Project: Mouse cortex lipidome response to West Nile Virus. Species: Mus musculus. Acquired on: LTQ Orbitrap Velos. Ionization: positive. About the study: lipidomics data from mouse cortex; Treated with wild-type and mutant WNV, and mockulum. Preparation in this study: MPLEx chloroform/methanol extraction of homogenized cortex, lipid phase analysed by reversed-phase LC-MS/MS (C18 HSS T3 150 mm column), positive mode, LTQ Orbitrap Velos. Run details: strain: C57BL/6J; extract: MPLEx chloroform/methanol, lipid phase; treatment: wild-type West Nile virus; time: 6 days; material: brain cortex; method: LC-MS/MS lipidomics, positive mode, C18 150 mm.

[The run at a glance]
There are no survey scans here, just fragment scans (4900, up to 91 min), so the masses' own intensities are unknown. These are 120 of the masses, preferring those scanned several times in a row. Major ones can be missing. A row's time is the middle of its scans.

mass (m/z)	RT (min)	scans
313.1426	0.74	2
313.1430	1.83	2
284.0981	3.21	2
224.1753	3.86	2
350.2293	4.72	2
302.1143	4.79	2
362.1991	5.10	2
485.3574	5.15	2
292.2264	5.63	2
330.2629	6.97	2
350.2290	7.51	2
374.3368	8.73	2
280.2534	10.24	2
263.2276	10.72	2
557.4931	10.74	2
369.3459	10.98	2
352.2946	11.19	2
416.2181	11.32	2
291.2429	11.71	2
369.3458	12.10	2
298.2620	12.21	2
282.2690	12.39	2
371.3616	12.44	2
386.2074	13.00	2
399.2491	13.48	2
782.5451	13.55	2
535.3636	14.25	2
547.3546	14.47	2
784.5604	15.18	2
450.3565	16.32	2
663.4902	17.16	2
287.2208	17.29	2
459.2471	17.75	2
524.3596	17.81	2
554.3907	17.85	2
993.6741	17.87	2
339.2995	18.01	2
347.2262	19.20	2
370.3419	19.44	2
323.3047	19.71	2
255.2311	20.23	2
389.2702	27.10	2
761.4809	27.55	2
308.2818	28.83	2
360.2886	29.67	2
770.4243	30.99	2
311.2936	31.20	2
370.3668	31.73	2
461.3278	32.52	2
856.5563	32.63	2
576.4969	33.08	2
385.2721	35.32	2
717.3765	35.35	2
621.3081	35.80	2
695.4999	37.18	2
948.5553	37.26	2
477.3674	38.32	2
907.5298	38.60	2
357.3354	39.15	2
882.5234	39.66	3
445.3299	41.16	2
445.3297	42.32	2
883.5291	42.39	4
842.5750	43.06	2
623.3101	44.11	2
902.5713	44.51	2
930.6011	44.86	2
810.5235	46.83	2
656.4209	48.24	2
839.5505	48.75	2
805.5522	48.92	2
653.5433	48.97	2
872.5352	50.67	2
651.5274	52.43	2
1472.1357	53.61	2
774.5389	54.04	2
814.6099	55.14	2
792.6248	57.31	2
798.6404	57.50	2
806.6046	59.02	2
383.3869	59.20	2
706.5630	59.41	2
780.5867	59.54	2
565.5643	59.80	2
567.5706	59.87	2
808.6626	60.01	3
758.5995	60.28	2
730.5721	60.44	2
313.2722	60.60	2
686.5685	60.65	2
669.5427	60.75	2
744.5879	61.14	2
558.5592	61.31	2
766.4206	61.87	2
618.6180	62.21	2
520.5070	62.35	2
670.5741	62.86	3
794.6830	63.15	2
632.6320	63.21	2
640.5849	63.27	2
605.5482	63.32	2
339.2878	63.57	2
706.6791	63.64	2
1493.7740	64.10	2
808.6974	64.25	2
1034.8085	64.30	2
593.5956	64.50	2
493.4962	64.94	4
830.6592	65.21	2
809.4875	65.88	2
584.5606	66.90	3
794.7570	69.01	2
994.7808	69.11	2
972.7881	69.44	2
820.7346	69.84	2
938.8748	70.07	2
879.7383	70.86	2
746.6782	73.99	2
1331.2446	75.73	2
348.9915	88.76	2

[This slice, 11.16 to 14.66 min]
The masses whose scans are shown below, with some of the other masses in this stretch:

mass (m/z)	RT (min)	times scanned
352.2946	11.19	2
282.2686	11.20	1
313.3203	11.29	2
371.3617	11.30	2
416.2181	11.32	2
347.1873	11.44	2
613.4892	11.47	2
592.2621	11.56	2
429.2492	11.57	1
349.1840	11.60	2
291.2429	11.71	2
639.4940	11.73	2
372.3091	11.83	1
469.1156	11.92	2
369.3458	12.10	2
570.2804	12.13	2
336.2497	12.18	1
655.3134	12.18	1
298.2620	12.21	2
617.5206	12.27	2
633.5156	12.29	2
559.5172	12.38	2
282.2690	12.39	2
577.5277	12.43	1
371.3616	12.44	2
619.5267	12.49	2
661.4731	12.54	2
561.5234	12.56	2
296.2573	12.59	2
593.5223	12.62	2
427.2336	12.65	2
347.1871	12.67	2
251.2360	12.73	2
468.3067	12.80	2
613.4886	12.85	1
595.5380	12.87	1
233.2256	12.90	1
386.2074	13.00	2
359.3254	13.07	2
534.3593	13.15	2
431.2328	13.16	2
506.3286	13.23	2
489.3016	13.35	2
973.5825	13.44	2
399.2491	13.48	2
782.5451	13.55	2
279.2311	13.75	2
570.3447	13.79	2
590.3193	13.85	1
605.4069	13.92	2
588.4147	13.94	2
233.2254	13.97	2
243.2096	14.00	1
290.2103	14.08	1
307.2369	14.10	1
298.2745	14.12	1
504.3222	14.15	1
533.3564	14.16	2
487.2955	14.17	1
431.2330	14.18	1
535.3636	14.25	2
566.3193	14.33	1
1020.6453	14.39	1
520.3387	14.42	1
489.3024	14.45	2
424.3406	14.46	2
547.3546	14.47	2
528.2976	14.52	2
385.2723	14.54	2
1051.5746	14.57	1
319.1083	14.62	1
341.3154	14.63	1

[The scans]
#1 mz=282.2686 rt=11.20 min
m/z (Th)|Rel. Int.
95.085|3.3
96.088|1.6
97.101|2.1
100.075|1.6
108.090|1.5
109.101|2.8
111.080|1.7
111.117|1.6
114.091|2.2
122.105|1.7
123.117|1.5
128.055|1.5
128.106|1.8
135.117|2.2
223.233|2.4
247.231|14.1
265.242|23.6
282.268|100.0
Losses from the precursor: NH3 to 265.242. Formula: undetermined. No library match.

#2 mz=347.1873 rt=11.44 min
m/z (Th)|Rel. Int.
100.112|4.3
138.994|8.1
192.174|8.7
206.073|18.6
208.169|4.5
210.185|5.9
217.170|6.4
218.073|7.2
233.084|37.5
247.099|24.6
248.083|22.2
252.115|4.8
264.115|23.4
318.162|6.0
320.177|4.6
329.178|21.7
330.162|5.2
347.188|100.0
Ion C20H28ClN2O+, likely [M+H]+ of C20H27ClN2O; structure open. Estimated probability 0.86.
Annotated peaks: 100.112 C6H14N+; 138.994 C7H4ClO+; 192.174 C13H22N+ loss of C7H6ClNO; 206.073 C12H13ClN+ loss of C8H15NO; 208.169 C13H22NO+ loss of C7H6ClN; 210.185 C13H24NO+ loss of C7H4ClN; 217.170 C14H21N2+ loss of C6H7ClO; 218.073 C13H13ClN+ loss of C7H15NO; 233.084 C13H14ClN2+ loss of C7H14O; 247.099 C14H16ClN2+ loss of C6H12O; 248.083 C14H15ClNO+ loss of C6H13N; 252.115 C14H19ClNO+ loss of C6H9N; 264.115 C15H19ClNO+ loss of C5H9N; 318.162 C19H25ClNO+ loss of CH3N; 320.177 C19H27ClNO+ loss of HCN; 329.178 C20H26ClN2+ loss of H2O; 330.162 C20H25ClNO+ loss of NH3; 347.188 C20H28ClN2O+ (precursor)

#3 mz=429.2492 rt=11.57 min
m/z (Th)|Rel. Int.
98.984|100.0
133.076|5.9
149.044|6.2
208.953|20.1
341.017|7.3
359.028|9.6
Fragments with one fitting formula: 149.044 C5H9O5+, 133.076 C8H9N2+. Formula: undetermined. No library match.

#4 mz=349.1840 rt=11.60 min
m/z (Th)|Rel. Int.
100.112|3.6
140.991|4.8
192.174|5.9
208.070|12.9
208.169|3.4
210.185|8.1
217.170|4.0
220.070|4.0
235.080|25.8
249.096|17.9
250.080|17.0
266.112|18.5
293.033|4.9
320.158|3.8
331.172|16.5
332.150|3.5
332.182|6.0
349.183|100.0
Fragments with one fitting formula: 100.112 C6H14N+. Formula: undetermined. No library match.

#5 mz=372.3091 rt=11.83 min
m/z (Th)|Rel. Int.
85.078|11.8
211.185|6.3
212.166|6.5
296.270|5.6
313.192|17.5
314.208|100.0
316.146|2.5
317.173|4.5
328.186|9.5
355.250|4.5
Ion formula probably C21H42NO4+. A better scan would help confirm this. Some main peaks are unassigned, so the spectrum may be mixed.

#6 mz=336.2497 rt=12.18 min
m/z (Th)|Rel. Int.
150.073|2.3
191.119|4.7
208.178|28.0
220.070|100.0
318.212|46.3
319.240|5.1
Ion formula probably C18H35NNaO3+. Some main peaks are unassigned, so the spectrum may be mixed.

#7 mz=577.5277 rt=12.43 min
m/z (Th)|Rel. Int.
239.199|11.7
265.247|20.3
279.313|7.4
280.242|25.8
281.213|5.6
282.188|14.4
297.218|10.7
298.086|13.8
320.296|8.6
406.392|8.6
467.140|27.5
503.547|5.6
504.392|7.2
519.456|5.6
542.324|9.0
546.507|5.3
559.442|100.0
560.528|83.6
Ion formula probably C36H69N2O3+. Another ion of the same compound would help confirm this.

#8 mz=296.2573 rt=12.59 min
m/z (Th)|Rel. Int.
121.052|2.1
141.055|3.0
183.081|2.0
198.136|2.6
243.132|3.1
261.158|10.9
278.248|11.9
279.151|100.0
Composition C18H34NO2+; not identified further. Another ion of the same compound would help confirm this. Some main peaks are unassigned, so the spectrum may be mixed.

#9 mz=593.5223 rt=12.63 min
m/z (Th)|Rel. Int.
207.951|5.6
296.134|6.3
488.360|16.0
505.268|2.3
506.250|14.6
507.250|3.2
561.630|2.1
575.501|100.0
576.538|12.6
Ion formula probably C36H69N2O4+. A better scan would help confirm this. Some main peaks are unassigned, so the spectrum may be mixed.

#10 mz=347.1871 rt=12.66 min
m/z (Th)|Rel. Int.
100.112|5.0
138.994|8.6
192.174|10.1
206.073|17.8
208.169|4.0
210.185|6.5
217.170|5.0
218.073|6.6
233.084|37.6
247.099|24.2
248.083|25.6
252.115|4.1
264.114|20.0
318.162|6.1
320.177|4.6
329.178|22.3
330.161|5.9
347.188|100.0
Ion C20H28ClN2O+, likely [M+H]+ of C20H27ClN2O; structure open. Estimated probability 0.86.
Annotated peaks: 100.112 C6H14N+; 138.994 C7H4ClO+; 192.174 C13H22N+ loss of C7H6ClNO; 206.073 C12H13ClN+ loss of C8H15NO; 208.169 C13H22NO+ loss of C7H6ClN; 210.185 C13H24NO+ loss of C7H4ClN; 217.170 C14H21N2+ loss of C6H7ClO; 218.073 C13H13ClN+ loss of C7H15NO; 233.084 C13H14ClN2+ loss of C7H14O; 247.099 C14H16ClN2+ loss of C6H12O; 248.083 C14H15ClNO+ loss of C6H13N; 252.115 C14H19ClNO+ loss of C6H9N; 264.114 C15H19ClNO+ loss of C5H9N; 318.162 C19H25ClNO+ loss of CH3N; 320.177 C19H27ClNO+ loss of HCN; 329.178 C20H26ClN2+ loss of H2O; 330.161 C20H25ClNO+ loss of NH3; 347.188 C20H28ClN2O+ (precursor)

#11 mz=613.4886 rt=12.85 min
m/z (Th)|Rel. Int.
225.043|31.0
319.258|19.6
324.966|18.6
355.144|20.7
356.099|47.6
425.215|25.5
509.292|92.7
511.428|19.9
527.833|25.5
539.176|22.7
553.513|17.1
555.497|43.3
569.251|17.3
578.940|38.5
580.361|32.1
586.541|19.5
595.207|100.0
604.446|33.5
Ion formula probably C36H66N2NaO4+. Another ion of the same compound would help confirm this. Some main peaks are unassigned, so the spectrum may be mixed.

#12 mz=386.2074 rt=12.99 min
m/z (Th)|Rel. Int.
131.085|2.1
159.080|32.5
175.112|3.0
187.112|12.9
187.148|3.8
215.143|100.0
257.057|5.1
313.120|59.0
Formula candidates: C19H33NO5P+, score 0.61. Top candidate: [M+H]+ of C19H32NO5P. Assuming C19H33NO5P+: assigned product ions: 313.120 C15H22O5P+, 257.057 C11H14O5P+, 215.143 C15H19O+, 187.112 C13H15O+, 159.080 C11H11O+. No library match.

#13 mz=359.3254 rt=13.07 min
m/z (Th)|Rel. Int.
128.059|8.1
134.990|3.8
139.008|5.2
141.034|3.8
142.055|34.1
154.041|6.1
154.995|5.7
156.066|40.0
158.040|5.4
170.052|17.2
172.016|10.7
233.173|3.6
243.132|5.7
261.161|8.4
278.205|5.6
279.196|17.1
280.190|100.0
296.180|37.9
Ion formula probably C20H43N2O3+. Another ion of the same compound would help confirm this. Some main peaks are unassigned, so the spectrum may be mixed.

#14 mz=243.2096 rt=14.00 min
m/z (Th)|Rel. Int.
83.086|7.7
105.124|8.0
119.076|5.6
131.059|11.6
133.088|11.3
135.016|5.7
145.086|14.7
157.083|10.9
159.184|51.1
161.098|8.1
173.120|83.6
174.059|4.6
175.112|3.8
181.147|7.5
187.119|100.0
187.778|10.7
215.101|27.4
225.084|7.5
Fragments with one fitting formula: 83.086 C6H11+. Formula: undetermined. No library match.

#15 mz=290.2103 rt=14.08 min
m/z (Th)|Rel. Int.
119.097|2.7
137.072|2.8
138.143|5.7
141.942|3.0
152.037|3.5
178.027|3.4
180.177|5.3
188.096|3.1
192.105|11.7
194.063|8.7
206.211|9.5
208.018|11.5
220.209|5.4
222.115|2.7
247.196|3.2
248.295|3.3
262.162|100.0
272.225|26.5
Ion formula probably C18H28NO2+. Some main peaks are unassigned, so the spectrum may be mixed.

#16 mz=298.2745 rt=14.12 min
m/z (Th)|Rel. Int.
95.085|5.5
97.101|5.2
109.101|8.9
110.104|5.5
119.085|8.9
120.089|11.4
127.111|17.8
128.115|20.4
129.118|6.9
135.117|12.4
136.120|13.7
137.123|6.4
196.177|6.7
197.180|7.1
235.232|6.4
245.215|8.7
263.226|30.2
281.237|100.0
Fragments with one fitting formula: 109.101 C8H13+, 97.101 C7H13+, 95.085 C7H11+. Formula: undetermined. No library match.

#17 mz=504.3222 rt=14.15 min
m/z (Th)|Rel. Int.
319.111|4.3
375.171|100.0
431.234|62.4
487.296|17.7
Ion formula probably C29H47NO4P+. Estimated probability 0.59.
Annotated peaks: 375.171 C21H28O4P+ loss of C8H19N; 431.234 C25H36O4P+ loss of C4H11N; 487.296 C29H44O4P+ loss of NH3
Ranked candidates for C29H43O4P [M+NH4]+: CC(C)(C)c1cc2c(c(C(C)(C)C)c1)OP(=O)(O)Oc1c(cc(C(C)(C)C)cc1C(C)(C)C)C2 (0.47); something else (0.53)

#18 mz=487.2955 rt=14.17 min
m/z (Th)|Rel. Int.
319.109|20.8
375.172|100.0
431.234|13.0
[M+H]+ of C29H43O4P; best candidate, uncertain: CC(C)(C)c1cc2c(c(C(C)(C)C)c1)OP(=O)(O)Oc1c(cc(C(C)(C)C)cc1C(C)(C)C)C2. Estimated probability 0.54. Class: Organic phosphoric acids and derivatives.
Annotated peaks: 319.109 C17H20O4P+ loss of C12H24; 375.172 C21H28O4P+ loss of C8H16; 431.234 C25H36O4P+ loss of C4H8
Ranked candidates for C29H43O4P [M+H]+: CC(C)(C)c1cc2c(c(C(C)(C)C)c1)OP(=O)(O)Oc1c(cc(C(C)(C)C)cc1C(C)(C)C)C2 (0.54); CC(C)(C)c1ccc2c(C(C)(C)C)c1Cc1c(C(C)(C)C)ccc(c1C(C)(C)C)OP(=O)(O)O2 (0.04); COP1(=O)Oc2c(cc(C(C)(C)C)cc2C(C)(C)C)-c2cc(C(C)(C)C)cc(C(C)(C)C)c2O1 (0.04); CC(C)(C)c1cc2c(c(C(C)(C)C)c1)Cc1c(cc(C(C)(C)C)cc1C(C)(C)C)OP(=O)(O)O2 (0.04); something else (0.34)

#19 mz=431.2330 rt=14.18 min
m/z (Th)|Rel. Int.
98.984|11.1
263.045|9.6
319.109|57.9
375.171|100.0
Losses from the precursor: C4H8 to 375.171. Formula candidates: C25H36O4P+, score 0.37. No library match.

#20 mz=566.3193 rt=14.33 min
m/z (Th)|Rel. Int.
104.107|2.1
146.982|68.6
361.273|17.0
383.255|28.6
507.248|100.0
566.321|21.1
Probably LPC 20:4, C28H50NO7P, as [M+Na]+. Estimated probability 0.89.
Annotated peaks: 146.982 C2H5NaO4P+; 361.273 C23H37O3+; 507.248 C25H41NaO7P+ loss of C3H9N; 566.321 C28H50NNaO7P+ (precursor)

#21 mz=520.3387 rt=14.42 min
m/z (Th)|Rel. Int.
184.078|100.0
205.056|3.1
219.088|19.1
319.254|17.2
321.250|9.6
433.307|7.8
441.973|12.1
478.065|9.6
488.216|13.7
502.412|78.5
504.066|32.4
Ion formula probably C26H51NO7P+. Some main peaks are unassigned, so the spectrum may be mixed.

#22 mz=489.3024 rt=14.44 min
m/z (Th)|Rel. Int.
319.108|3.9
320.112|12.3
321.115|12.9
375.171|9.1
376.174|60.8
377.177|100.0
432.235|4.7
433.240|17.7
Ion formula probably C29H44O4P+. What was isolated is the M+2 isotope of that ion.

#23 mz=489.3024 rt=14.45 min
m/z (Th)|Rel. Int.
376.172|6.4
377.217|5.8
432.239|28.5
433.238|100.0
Ion formula probably C29H44O4P+. What was isolated is the M+2 isotope of that ion.

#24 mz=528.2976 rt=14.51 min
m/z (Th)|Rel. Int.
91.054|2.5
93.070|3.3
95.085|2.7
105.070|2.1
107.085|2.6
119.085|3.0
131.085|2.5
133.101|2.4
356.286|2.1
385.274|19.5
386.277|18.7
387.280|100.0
Ion formula probably C27H45NO7P+. What was isolated is the M+2 isotope of that ion. Estimated probability 0.72.

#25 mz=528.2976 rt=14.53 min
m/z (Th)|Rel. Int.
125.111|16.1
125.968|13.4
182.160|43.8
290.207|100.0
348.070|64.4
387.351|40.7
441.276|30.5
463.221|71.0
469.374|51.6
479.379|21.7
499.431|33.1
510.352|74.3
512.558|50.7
Ion formula probably C27H45NO7P+. What was isolated is the M+2 isotope of that ion.

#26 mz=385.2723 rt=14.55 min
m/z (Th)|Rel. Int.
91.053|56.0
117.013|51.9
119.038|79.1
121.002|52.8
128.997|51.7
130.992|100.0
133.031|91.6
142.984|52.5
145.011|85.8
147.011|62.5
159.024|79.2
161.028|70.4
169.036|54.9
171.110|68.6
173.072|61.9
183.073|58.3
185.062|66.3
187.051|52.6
Composition C25H37O3+; not identified further. A better scan would help confirm this. Some main peaks are unassigned, so the spectrum may be mixed.

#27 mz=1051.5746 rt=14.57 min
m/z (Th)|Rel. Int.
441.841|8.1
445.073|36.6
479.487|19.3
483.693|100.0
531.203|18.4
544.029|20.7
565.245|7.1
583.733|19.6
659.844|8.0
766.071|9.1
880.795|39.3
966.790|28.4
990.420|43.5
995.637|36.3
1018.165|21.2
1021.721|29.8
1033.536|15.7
Ion formula probably C50H87N2O21+. Some main peaks are unassigned, so the spectrum may be mixed.

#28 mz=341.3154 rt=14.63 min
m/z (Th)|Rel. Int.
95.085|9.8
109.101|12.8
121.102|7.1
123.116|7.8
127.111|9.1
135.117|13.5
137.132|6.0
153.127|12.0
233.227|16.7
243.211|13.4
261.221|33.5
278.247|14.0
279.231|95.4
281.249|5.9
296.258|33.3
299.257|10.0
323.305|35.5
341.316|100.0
Losses from the precursor: H2O to 323.305, C2H7N to 296.258. Formula candidates: C20H41N2O2+, score 0.88. Top candidate: [M+H]+ of C20H40N2O2. Assuming C20H41N2O2+: fragments: 323.305 C20H39N2O+, 296.258 C18H34NO2+, 278.247 C18H32NO+, 233.227 C17H29+, 153.127 C10H17O+, 137.132 C10H17+, 135.117 C10H15+, 127.111 C8H15O+, 123.116 C9H15+, 121.102 C9H13+, 109.101 C8H13+, 95.085 C7H11+. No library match.

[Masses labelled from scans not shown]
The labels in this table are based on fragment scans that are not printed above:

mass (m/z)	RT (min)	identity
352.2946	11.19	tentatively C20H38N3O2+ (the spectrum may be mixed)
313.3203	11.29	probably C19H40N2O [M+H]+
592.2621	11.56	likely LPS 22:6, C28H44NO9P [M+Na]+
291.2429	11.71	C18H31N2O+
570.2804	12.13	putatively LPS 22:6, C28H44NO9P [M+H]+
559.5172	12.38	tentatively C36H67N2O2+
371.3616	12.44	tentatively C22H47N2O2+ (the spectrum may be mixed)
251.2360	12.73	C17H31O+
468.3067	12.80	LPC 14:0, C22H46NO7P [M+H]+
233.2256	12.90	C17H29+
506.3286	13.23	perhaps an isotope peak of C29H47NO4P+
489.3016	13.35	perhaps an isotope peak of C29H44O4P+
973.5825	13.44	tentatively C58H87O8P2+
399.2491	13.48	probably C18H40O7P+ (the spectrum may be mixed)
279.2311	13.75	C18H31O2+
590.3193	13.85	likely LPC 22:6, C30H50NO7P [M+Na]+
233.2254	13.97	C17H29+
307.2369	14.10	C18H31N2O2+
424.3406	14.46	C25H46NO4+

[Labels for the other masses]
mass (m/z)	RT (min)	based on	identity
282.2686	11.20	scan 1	unassigned
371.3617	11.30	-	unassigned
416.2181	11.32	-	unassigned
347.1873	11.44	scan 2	probably C20H27ClN2O [M+H]+
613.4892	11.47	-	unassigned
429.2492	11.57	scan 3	unassigned
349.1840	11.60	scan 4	unassigned
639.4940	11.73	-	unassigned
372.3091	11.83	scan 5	tentatively C21H42NO4+ (the spectrum may be mixed)
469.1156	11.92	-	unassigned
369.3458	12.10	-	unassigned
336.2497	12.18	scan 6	tentatively C18H35NNaO3+ (the spectrum may be mixed)
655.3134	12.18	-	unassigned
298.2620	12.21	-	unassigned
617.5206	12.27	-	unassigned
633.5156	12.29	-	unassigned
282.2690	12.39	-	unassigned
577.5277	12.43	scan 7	tentatively C36H69N2O3+
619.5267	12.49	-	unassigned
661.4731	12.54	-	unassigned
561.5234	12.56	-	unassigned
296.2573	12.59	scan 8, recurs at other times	probably C18H34NO2+ (the spectrum may be mixed) (perhaps background, or a peak's tail)
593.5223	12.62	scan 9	tentatively C36H69N2O4+ (the spectrum may be mixed)
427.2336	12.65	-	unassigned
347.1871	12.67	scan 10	probably C20H27ClN2O [M+H]+
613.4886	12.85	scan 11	tentatively C36H66N2NaO4+ (the spectrum may be mixed)
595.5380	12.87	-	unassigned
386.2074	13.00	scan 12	unassigned
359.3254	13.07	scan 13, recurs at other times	tentatively C20H43N2O3+ (the spectrum may be mixed) (perhaps background, or a peak's tail)
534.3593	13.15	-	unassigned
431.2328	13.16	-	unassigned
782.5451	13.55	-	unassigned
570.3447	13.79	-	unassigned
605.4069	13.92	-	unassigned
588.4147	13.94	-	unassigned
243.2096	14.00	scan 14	unassigned
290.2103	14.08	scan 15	tentatively C18H28NO2+ (the spectrum may be mixed)
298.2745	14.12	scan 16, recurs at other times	unassigned (perhaps background, or a peak's tail)
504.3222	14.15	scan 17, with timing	probably [M+NH4]+ of the molecule that gives 487.2955 (C29H43O4P), usually a lab contaminant
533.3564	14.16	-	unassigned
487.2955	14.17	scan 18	tentatively CC(C)(C)c1cc2c(c(C(C)(C)C)c1)OP(=O)(O)Oc1c(cc(C(C)(C)C)cc1C(C)(C)C)C2, C29H43O4P [M+H]+, usually a lab contaminant
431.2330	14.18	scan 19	unassigned
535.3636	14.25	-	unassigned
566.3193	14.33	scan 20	likely LPC 20:4, C28H50NO7P [M+Na]+
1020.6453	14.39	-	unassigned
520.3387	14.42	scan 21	tentatively C26H51NO7P+ (the spectrum may be mixed)
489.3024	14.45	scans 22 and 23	perhaps an isotope peak of C29H44O4P+
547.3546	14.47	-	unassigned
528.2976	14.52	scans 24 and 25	perhaps an isotope peak of C27H45NO7P+
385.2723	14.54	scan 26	probably C25H37O3+ (the spectrum may be mixed)
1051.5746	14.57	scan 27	tentatively C50H87N2O21+ (the spectrum may be mixed)
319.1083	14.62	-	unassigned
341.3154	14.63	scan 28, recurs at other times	unassigned (perhaps background, or a peak's tail)

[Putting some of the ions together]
- At 14.17 min, 2 masses probably come from one molecule, tentatively CC(C)(C)c1cc2c(c(C(C)(C)C)c1)OP(=O)(O)Oc1c(cc(C(C)(C)C)cc1C(C)(C)C)C2 (C29H43O4P), usually a lab contaminant: 487.2955 [M+H]+ and 504.3222 [M+NH4]+.